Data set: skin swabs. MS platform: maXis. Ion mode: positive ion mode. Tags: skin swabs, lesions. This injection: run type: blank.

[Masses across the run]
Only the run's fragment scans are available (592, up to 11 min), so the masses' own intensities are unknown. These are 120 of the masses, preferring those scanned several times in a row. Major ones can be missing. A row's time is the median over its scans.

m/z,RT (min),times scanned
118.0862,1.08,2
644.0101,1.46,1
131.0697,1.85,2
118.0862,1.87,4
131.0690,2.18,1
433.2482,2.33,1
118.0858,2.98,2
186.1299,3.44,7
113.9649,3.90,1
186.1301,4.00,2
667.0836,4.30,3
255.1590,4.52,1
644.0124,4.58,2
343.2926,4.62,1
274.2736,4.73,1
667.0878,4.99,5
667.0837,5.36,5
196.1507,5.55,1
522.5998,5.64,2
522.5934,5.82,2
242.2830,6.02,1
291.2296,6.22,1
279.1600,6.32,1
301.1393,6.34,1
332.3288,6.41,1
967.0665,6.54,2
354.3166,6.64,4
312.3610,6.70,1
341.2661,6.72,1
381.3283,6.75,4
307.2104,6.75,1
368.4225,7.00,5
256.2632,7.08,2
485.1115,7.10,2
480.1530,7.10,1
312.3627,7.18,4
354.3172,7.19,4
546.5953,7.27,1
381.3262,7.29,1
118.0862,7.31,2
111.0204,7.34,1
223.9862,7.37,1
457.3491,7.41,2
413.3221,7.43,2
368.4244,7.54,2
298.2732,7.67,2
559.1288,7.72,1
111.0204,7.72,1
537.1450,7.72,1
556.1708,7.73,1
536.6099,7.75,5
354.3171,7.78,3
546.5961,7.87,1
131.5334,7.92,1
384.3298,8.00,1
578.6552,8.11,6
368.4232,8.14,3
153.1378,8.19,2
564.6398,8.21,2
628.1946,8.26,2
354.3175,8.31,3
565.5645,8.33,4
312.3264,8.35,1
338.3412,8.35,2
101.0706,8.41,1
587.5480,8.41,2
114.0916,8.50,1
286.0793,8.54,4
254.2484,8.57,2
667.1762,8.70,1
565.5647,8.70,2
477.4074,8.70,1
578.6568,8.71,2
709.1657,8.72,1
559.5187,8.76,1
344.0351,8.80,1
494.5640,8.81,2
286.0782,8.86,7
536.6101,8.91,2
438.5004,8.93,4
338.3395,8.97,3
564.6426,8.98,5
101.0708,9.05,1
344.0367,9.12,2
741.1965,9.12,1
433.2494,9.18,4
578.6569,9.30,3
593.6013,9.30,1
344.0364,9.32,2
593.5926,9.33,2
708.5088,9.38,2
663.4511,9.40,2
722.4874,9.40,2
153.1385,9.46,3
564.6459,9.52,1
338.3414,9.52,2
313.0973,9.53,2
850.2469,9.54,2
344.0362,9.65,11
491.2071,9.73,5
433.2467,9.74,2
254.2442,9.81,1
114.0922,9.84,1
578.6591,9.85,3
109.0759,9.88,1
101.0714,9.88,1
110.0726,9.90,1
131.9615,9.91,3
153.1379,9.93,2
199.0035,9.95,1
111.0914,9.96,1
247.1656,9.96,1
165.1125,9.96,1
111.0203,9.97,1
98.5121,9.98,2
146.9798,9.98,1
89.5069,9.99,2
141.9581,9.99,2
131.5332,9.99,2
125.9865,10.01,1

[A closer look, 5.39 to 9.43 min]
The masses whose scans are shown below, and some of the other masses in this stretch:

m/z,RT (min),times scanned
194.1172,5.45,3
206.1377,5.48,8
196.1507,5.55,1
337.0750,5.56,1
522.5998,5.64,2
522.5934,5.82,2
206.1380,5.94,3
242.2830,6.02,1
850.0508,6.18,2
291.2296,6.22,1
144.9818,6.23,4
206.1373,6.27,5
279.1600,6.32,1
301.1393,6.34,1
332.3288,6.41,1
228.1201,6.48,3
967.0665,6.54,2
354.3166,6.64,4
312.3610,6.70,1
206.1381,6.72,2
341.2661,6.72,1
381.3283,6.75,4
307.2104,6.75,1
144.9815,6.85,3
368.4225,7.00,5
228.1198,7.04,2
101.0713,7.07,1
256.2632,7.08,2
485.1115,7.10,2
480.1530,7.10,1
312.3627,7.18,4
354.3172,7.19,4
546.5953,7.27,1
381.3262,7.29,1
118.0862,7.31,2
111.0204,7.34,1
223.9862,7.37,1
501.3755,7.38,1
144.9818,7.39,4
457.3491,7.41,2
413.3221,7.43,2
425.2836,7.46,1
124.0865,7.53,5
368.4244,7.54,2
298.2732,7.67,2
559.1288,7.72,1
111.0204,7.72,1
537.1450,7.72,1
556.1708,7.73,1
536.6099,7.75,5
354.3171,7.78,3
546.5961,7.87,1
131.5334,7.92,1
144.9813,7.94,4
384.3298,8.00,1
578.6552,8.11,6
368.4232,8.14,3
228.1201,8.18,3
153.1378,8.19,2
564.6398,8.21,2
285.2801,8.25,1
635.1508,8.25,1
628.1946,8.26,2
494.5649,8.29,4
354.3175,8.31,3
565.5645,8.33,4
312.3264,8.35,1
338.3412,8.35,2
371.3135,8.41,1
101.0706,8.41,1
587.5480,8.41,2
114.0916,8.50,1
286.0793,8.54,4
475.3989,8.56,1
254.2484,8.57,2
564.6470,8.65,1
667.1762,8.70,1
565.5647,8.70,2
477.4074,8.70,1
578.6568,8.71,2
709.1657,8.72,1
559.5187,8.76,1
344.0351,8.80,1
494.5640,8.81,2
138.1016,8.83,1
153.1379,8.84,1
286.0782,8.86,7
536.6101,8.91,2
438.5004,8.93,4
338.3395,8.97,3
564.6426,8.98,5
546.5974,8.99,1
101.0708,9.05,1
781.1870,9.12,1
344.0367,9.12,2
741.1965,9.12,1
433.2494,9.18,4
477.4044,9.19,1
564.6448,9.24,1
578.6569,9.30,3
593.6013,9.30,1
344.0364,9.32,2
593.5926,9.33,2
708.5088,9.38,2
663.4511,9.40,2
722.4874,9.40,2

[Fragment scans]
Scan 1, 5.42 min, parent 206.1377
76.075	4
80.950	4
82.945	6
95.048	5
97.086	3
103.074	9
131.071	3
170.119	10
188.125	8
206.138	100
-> Tentatively Dexpanthenol, CC(C)(CO)C(O)C(=O)NCCCO (C9H19NO4, [M+H]+).
Possible structures for C9H19NO4 [M+H]+ (probability):
Dexpanthenol, CC(C)(CO)C(O)C(=O)NCCCO: 0.61
none of these: 0.39
Peak assignments:
206.138 = C9H20NO4+ precursor
170.119 = C9H16NO2+ (2 H2O lost)
131.071 = C6H11O3+ (C3H9NO lost)
103.074 = C5H11O2+
95.048 = C6H7O+
76.075 = C3H10NO+

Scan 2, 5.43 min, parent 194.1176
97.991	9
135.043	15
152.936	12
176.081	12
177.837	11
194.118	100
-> Best ion formula, uncertain: C11H16NO2+.

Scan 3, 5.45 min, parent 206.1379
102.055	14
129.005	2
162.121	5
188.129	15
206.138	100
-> C9H20NO4+; most likely C9H19NO4 as [M+H]+. No structure assigned.
Possible structures for C9H19NO4 [M+H]+ (probability):
Dexpanthenol, CC(C)(CO)C(O)C(=O)NCCCO: 0.37
none of these: 0.63
Peak assignments:
206.138 = C9H20NO4+ precursor
188.129 = C9H18NO3+ (H2O lost)
102.055 = C4H8NO2+

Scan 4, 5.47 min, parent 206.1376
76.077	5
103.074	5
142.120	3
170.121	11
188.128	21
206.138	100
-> Tentatively Dexpanthenol, CC(C)(CO)C(O)C(=O)NCCCO (C9H19NO4, [M+H]+).
Possible structures for C9H19NO4 [M+H]+ (probability):
Dexpanthenol, CC(C)(CO)C(O)C(=O)NCCCO: 0.63
none of these: 0.37
Peak assignments:
206.138 = C9H20NO4+ precursor
188.128 = C9H18NO3+ (H2O lost)
103.074 = C5H11O2+
76.077 = C3H10NO+

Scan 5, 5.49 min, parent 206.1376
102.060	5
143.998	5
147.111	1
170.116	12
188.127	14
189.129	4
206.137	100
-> Tentatively Dexpanthenol, CC(C)(CO)C(O)C(=O)NCCCO (C9H19NO4, [M+H]+). This scan alone may not settle the call.
Possible structures for C9H19NO4 [M+H]+ (probability):
Dexpanthenol, CC(C)(CO)C(O)C(=O)NCCCO: 0.53
2,4-dihydroxy-N-(3-hydroxypropyl)-2,3-dimethylbutanamide, CC(CO)C(C)(O)C(=O)NCCCO: 0.06
4,4-dihydroxy-N-(3-hydroxypropyl)-3,3-dimethylbutanamide, CC(C)(CC(=O)NCCCO)C(O)O: 0.05
none of these: 0.36
Peak assignments:
206.137 = C9H20NO4+ precursor
188.127 = C9H18NO3+ (H2O lost)
170.116 = C9H16NO2+ (2 H2O lost)

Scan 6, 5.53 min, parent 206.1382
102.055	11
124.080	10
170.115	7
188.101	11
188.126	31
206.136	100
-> C9H20NO4+; most likely C9H19NO4 as [M+H]+. No structure assigned.
Possible structures for C9H19NO4 [M+H]+ (probability):
Dexpanthenol, CC(C)(CO)C(O)C(=O)NCCCO: 0.49
none of these: 0.51
Peak assignments:
188.126 = C9H18NO3+ (H2O lost)
102.055 = C4H8NO2+

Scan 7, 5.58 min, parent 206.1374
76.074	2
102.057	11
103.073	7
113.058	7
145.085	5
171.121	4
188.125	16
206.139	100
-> Ion formula C9H20NO4+; adduct and structure open.
Peak assignments:
206.139 = C9H20NO4+ precursor
145.085 = C7H13O3+ (C2H7NO lost)
113.058 = C6H9O2+
103.073 = C5H11O2+
102.057 = C4H8NO2+

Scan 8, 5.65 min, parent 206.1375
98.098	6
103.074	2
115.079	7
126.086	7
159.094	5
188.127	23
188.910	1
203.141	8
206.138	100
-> C9H20NO4+; most likely C9H19NO4 as [M+H]+. No structure assigned.
Peak assignments:
206.138 = C9H20NO4+ precursor
188.127 = C9H18NO3+ (H2O lost)
103.074 = C5H11O2+
98.098 = C6H12N+

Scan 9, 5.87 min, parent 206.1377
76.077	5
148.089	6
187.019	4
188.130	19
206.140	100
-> Tentatively Dexpanthenol, CC(C)(CO)C(O)C(=O)NCCCO (C9H19NO4, [M+H]+).
Possible structures for C9H19NO4 [M+H]+ (probability):
Dexpanthenol, CC(C)(CO)C(O)C(=O)NCCCO: 0.60
2-(hydroxymethyl)-6-propylpiperidine-3,4,5-triol, CCCC1NC(CO)C(O)C(O)C1O: 0.05
none of these: 0.35
Peak assignments:
206.140 = C9H20NO4+ precursor
188.130 = C9H18NO3+ (H2O lost)
76.077 = C3H10NO+

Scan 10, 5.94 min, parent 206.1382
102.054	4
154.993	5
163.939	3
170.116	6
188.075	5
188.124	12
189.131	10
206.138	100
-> Best ion formula, uncertain: C9H20NO4+. This scan alone may not settle the call.

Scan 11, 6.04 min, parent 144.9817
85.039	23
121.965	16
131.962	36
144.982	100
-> Best ion formula, uncertain: C2H7ClO3P+.

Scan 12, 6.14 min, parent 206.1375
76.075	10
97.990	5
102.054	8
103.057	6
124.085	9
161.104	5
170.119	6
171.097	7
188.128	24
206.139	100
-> [M+H]+ of C9H19NO4; a weak lead is Dexpanthenol, CC(C)(CO)C(O)C(=O)NCCCO or something close to it.
Possible structures for C9H19NO4 [M+H]+ (probability):
Dexpanthenol, CC(C)(CO)C(O)C(=O)NCCCO: 0.43
none of these: 0.57
Peak assignments:
206.139 = C9H20NO4+ precursor
188.128 = C9H18NO3+ (H2O lost)
170.119 = C9H16NO2+ (2 H2O lost)
102.054 = C4H8NO2+
76.075 = C3H10NO+

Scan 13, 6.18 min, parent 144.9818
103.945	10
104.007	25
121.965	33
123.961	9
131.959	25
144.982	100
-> Best ion formula, uncertain: C2H7ClO3P+.

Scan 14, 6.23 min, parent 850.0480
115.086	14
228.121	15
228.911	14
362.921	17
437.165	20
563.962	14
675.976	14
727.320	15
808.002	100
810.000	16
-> Neutral losses: C3H6 to 808.002. Formula: undetermined. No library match.

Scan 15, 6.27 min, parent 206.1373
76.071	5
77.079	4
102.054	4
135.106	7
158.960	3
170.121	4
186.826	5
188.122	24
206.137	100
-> Ion formula C9H20NO4+; adduct and structure open.

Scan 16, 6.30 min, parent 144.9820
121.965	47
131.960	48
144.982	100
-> Probably not a sample metabolite as such: chromium adduct ion, CrC2H7NO3+. This scan alone may not settle the call.

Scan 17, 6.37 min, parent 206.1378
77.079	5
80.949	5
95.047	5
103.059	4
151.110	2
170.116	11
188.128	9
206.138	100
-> Ion formula C9H20NO4+; adduct and structure open. This scan alone may not settle the call.

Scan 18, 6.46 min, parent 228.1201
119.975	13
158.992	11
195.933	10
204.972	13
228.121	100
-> Ion formula C9H19NNaO4+; adduct and structure open. This ion alone may not settle the call.

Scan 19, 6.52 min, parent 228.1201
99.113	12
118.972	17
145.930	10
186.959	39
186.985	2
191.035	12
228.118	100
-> Ion formula C9H19NNaO4+; adduct and structure open. This ion alone may not settle the call.

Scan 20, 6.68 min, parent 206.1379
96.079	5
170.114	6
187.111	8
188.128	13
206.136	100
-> C9H20NO4+; most likely C9H19NO4 as [M+H]+. No structure assigned.

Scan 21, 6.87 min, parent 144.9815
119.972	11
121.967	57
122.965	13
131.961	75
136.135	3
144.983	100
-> Best ion formula, uncertain: C2H7ClO3P+. Much of the strong signal is not assigned to this ion.

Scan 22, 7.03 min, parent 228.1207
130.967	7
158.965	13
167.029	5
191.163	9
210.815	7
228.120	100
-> Best ion formula, uncertain: C9H19NNaO4+. This ion alone may not settle the call.

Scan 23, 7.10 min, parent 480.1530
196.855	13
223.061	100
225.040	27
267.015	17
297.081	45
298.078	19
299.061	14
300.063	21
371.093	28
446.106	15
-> Ranked ion formulas (unconfirmed): C22H26NO11+ 0.13. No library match.

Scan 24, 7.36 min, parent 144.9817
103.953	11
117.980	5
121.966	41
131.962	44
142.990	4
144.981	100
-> Reads as inorganic or metal-containing ion.

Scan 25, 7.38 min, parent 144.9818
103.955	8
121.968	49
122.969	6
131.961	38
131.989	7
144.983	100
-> Reads as inorganic or metal-containing ion.

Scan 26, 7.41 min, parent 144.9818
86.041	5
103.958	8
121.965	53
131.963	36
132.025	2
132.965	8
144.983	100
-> Reads as inorganic or metal-containing ion.

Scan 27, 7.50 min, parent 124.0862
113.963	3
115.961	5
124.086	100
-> Best ion formula, uncertain: C6H10N3+. This scan alone may not settle the call.

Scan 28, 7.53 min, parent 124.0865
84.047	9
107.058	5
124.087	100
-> Best ion formula, uncertain: C6H10N3+. This scan alone may not settle the call.

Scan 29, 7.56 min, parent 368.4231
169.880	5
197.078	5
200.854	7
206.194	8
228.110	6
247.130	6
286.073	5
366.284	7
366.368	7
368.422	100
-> Best ion formula, uncertain: C25H54N+. This scan alone may not settle the call.

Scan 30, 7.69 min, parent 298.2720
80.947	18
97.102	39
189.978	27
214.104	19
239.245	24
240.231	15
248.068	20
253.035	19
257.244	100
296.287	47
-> Best ion formula, uncertain: C18H36NO2+. This scan alone may not settle the call.

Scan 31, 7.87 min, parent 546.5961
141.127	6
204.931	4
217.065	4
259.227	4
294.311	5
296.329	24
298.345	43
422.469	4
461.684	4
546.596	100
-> Best ion formula, uncertain: C38H76N+.
Possible structures for C38H76N [M]+ (probability):
dimethyl-bis[(Z)-octadec-9-enyl]azanium, CCCCCCCCC=CCCCCCCCC[N+](C)(C)CCCCCCCCC=CCCCCCCCC: 0.27
dimethyl-bis(octadec-1-enyl)azanium, CCCCCCCCCCCCCCCCC=C[N+](C)(C)C=CCCCCCCCCCCCCCCCC: 0.10
none of these: 0.63
Peak assignments:
546.596 = C38H76N+ precursor
422.469 = C29H60N+
298.345 = C20H44N+
296.329 = C20H42N+

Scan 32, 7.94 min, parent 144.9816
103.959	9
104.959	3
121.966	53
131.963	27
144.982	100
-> Reads as inorganic or metal-containing ion.

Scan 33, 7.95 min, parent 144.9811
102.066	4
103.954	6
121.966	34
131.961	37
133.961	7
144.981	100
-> Reads as inorganic or metal-containing ion.

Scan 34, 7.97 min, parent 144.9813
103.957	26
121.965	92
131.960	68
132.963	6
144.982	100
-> Reads as inorganic or metal-containing ion.

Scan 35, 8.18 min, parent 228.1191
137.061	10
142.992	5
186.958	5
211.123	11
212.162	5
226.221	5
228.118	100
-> Ion formula C9H19NNaO4+; adduct and structure open. This ion alone may not settle the call.

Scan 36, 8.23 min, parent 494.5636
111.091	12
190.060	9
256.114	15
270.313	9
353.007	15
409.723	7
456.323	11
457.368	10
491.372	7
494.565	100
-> Best ion formula, uncertain: C34H72N+. This scan alone may not settle the call.

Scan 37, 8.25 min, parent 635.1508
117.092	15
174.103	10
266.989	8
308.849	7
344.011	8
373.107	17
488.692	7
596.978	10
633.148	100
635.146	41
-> Best ion formula, uncertain: C27H30NaO16+. What was isolated is the M+2 isotope of that ion.

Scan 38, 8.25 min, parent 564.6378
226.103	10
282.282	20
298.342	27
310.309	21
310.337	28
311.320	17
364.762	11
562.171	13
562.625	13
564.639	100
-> Best ion formula, uncertain: C39H82N+. This scan alone may not settle the call. Much of the strong signal is not assigned to this ion.

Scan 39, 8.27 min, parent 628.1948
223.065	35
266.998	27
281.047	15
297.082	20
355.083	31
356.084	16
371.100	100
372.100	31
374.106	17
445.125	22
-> Reads as siloxane background ion. This scan alone may not settle the call.

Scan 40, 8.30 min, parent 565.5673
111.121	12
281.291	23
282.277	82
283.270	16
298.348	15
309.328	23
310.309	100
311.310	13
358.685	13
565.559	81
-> [M+H]+ of C36H72N2O2; a weak lead is N-[2-(hexadecanoylamino)ethyl]octadecanamide, CCCCCCCCCCCCCCCCCC(=O)NCCNC(=O)CCCCCCCCCCCCCCC or something close to it. This scan alone may not settle the call.
Peak assignments:
565.559 = C36H73N2O2+ precursor
310.309 = C20H40NO+
309.328 = C20H41N2+
298.348 = C20H44N+
282.277 = C18H36NO+

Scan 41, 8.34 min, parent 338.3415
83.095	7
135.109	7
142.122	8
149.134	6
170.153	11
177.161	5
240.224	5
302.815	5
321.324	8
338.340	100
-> Ion formula C22H44NO+; adduct and structure open. This scan alone may not settle the call.

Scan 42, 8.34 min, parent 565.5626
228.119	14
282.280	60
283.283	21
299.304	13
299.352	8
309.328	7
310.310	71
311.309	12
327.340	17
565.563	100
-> [M+H]+ of C36H72N2O2; a weak lead is N-[2-(hexadecanoylamino)ethyl]octadecanamide, CCCCCCCCCCCCCCCCCC(=O)NCCNC(=O)CCCCCCCCCCCCCCC or something close to it. This scan alone may not settle the call.
Peak assignments:
565.563 = C36H73N2O2+ precursor
327.340 = C20H43N2O+
311.309 = C19H39N2O+
310.310 = C20H40NO+
309.328 = C20H41N2+
299.304 = C18H39N2O+
282.280 = C18H36NO+

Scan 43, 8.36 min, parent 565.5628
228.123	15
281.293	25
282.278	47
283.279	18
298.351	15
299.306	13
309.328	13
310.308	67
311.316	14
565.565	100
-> Likely N-[2-(hexadecanoylamino)ethyl]octadecanamide, CCCCCCCCCCCCCCCCCC(=O)NCCNC(=O)CCCCCCCCCCCCCCC or a close isomer (C36H72N2O2, [M+H]+).
Peak assignments:
565.565 = C36H73N2O2+ precursor
310.308 = C20H40NO+
309.328 = C20H41N2+
299.306 = C18H39N2O+
282.278 = C18H36NO+
281.293 = C18H37N2+

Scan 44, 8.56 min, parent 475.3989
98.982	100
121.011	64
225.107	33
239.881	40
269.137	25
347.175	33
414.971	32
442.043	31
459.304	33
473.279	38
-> Formula: undetermined. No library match.

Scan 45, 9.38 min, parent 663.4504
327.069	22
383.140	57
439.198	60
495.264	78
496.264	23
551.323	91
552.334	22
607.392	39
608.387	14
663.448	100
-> Ion formula C42H64O4P+; adduct and structure open. Likely class: Organic phosphoric acids and derivatives.
Peak assignments:
663.448 = C42H64O4P+ precursor
607.392 = C38H56O4P+ (C4H8 lost)
551.323 = C34H48O4P+
495.264 = C30H40O4P+
439.198 = C26H32O4P+
383.140 = C22H24O4P+

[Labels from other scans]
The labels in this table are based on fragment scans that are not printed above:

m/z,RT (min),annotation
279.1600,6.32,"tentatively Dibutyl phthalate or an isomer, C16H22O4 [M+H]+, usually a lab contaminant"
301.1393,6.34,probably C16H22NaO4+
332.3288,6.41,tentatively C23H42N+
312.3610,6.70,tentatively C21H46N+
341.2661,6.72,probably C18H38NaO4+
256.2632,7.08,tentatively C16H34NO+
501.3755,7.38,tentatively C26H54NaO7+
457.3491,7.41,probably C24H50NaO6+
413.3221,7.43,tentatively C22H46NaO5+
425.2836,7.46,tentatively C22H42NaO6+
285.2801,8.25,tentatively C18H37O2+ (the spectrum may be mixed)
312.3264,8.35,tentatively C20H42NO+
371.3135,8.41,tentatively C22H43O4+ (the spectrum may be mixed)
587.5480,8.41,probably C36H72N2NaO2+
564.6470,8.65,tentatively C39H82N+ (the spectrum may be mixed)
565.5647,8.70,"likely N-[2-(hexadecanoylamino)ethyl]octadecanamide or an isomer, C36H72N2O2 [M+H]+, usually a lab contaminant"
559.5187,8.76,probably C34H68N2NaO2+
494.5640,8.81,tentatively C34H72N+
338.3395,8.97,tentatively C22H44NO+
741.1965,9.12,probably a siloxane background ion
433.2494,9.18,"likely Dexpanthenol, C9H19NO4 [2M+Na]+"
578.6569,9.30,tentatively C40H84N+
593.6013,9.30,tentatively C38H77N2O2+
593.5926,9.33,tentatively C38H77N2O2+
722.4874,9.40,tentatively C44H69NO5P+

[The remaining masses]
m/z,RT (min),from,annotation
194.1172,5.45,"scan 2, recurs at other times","tentatively C11H16NO2+ (perhaps background, or a peak's tail)"
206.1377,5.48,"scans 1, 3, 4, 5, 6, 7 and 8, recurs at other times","tentatively Dexpanthenol, C9H19NO4 [M+H]+ (perhaps background, or a peak's tail)"
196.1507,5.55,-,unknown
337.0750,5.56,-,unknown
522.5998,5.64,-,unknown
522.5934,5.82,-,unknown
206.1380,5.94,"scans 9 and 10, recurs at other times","tentatively Dexpanthenol, C9H19NO4 [M+H]+ (perhaps background, or a peak's tail)"
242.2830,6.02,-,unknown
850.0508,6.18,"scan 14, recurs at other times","unknown (perhaps background, or a peak's tail)"
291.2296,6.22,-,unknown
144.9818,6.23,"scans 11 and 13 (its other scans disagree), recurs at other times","tentatively C2H7ClO3P+ (perhaps background, or a peak's tail)"
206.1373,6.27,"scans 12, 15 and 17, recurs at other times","tentatively Dexpanthenol or an isomer, C9H19NO4 [M+H]+ (perhaps background, or a peak's tail)"
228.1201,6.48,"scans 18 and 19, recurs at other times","probably C9H19NNaO4+ (perhaps background, or a peak's tail)"
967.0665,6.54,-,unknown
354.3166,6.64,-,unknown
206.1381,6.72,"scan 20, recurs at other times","probably C9H19NO4 [M+H]+ (perhaps background, or a peak's tail)"
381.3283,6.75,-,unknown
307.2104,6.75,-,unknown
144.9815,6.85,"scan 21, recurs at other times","tentatively C2H7ClO3P+ (the spectrum may be mixed) (perhaps background, or a peak's tail)"
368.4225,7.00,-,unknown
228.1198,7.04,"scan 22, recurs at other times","tentatively C9H19NNaO4+ (perhaps background, or a peak's tail)"
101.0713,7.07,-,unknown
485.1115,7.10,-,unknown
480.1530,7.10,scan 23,unknown
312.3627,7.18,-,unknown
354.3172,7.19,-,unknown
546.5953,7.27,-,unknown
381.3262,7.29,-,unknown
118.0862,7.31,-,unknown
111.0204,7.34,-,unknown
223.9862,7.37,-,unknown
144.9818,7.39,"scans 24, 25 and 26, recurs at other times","probably an inorganic or metal-containing ion (perhaps background, or a peak's tail)"
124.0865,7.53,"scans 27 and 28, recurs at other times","tentatively C6H10N3+ (perhaps background, or a peak's tail)"
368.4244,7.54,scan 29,tentatively C25H54N+
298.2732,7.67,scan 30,tentatively C18H36NO2+
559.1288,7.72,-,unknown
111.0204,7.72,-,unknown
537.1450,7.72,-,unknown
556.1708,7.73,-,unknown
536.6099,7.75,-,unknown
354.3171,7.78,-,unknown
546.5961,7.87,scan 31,tentatively C38H76N+
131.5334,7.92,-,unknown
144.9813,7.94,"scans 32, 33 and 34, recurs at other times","probably an inorganic or metal-containing ion (perhaps background, or a peak's tail)"
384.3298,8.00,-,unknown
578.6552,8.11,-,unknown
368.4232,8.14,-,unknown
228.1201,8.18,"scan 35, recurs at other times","probably C9H19NNaO4+ (perhaps background, or a peak's tail)"
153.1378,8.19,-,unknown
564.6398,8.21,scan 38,tentatively C39H82N+ (the spectrum may be mixed)
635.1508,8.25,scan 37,perhaps an isotope peak of C27H30NaO16+
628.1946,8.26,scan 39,probably a siloxane background ion
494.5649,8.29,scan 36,tentatively C34H72N+
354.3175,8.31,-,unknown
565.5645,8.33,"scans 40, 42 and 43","likely N-[2-(hexadecanoylamino)ethyl]octadecanamide or an isomer, C36H72N2O2 [M+H]+, usually a lab contaminant"
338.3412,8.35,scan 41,probably C22H44NO+
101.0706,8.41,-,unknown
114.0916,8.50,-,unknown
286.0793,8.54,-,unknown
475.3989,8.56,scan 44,unknown
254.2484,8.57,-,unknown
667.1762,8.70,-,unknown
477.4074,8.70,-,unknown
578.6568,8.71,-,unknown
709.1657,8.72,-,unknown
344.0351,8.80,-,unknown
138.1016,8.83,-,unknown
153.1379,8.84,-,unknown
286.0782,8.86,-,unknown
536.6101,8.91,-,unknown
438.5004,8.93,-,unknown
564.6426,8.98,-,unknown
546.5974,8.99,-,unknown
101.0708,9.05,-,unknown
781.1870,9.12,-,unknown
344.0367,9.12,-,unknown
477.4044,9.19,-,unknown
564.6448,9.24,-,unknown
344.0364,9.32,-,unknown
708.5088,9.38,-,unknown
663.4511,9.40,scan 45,C42H64O4P+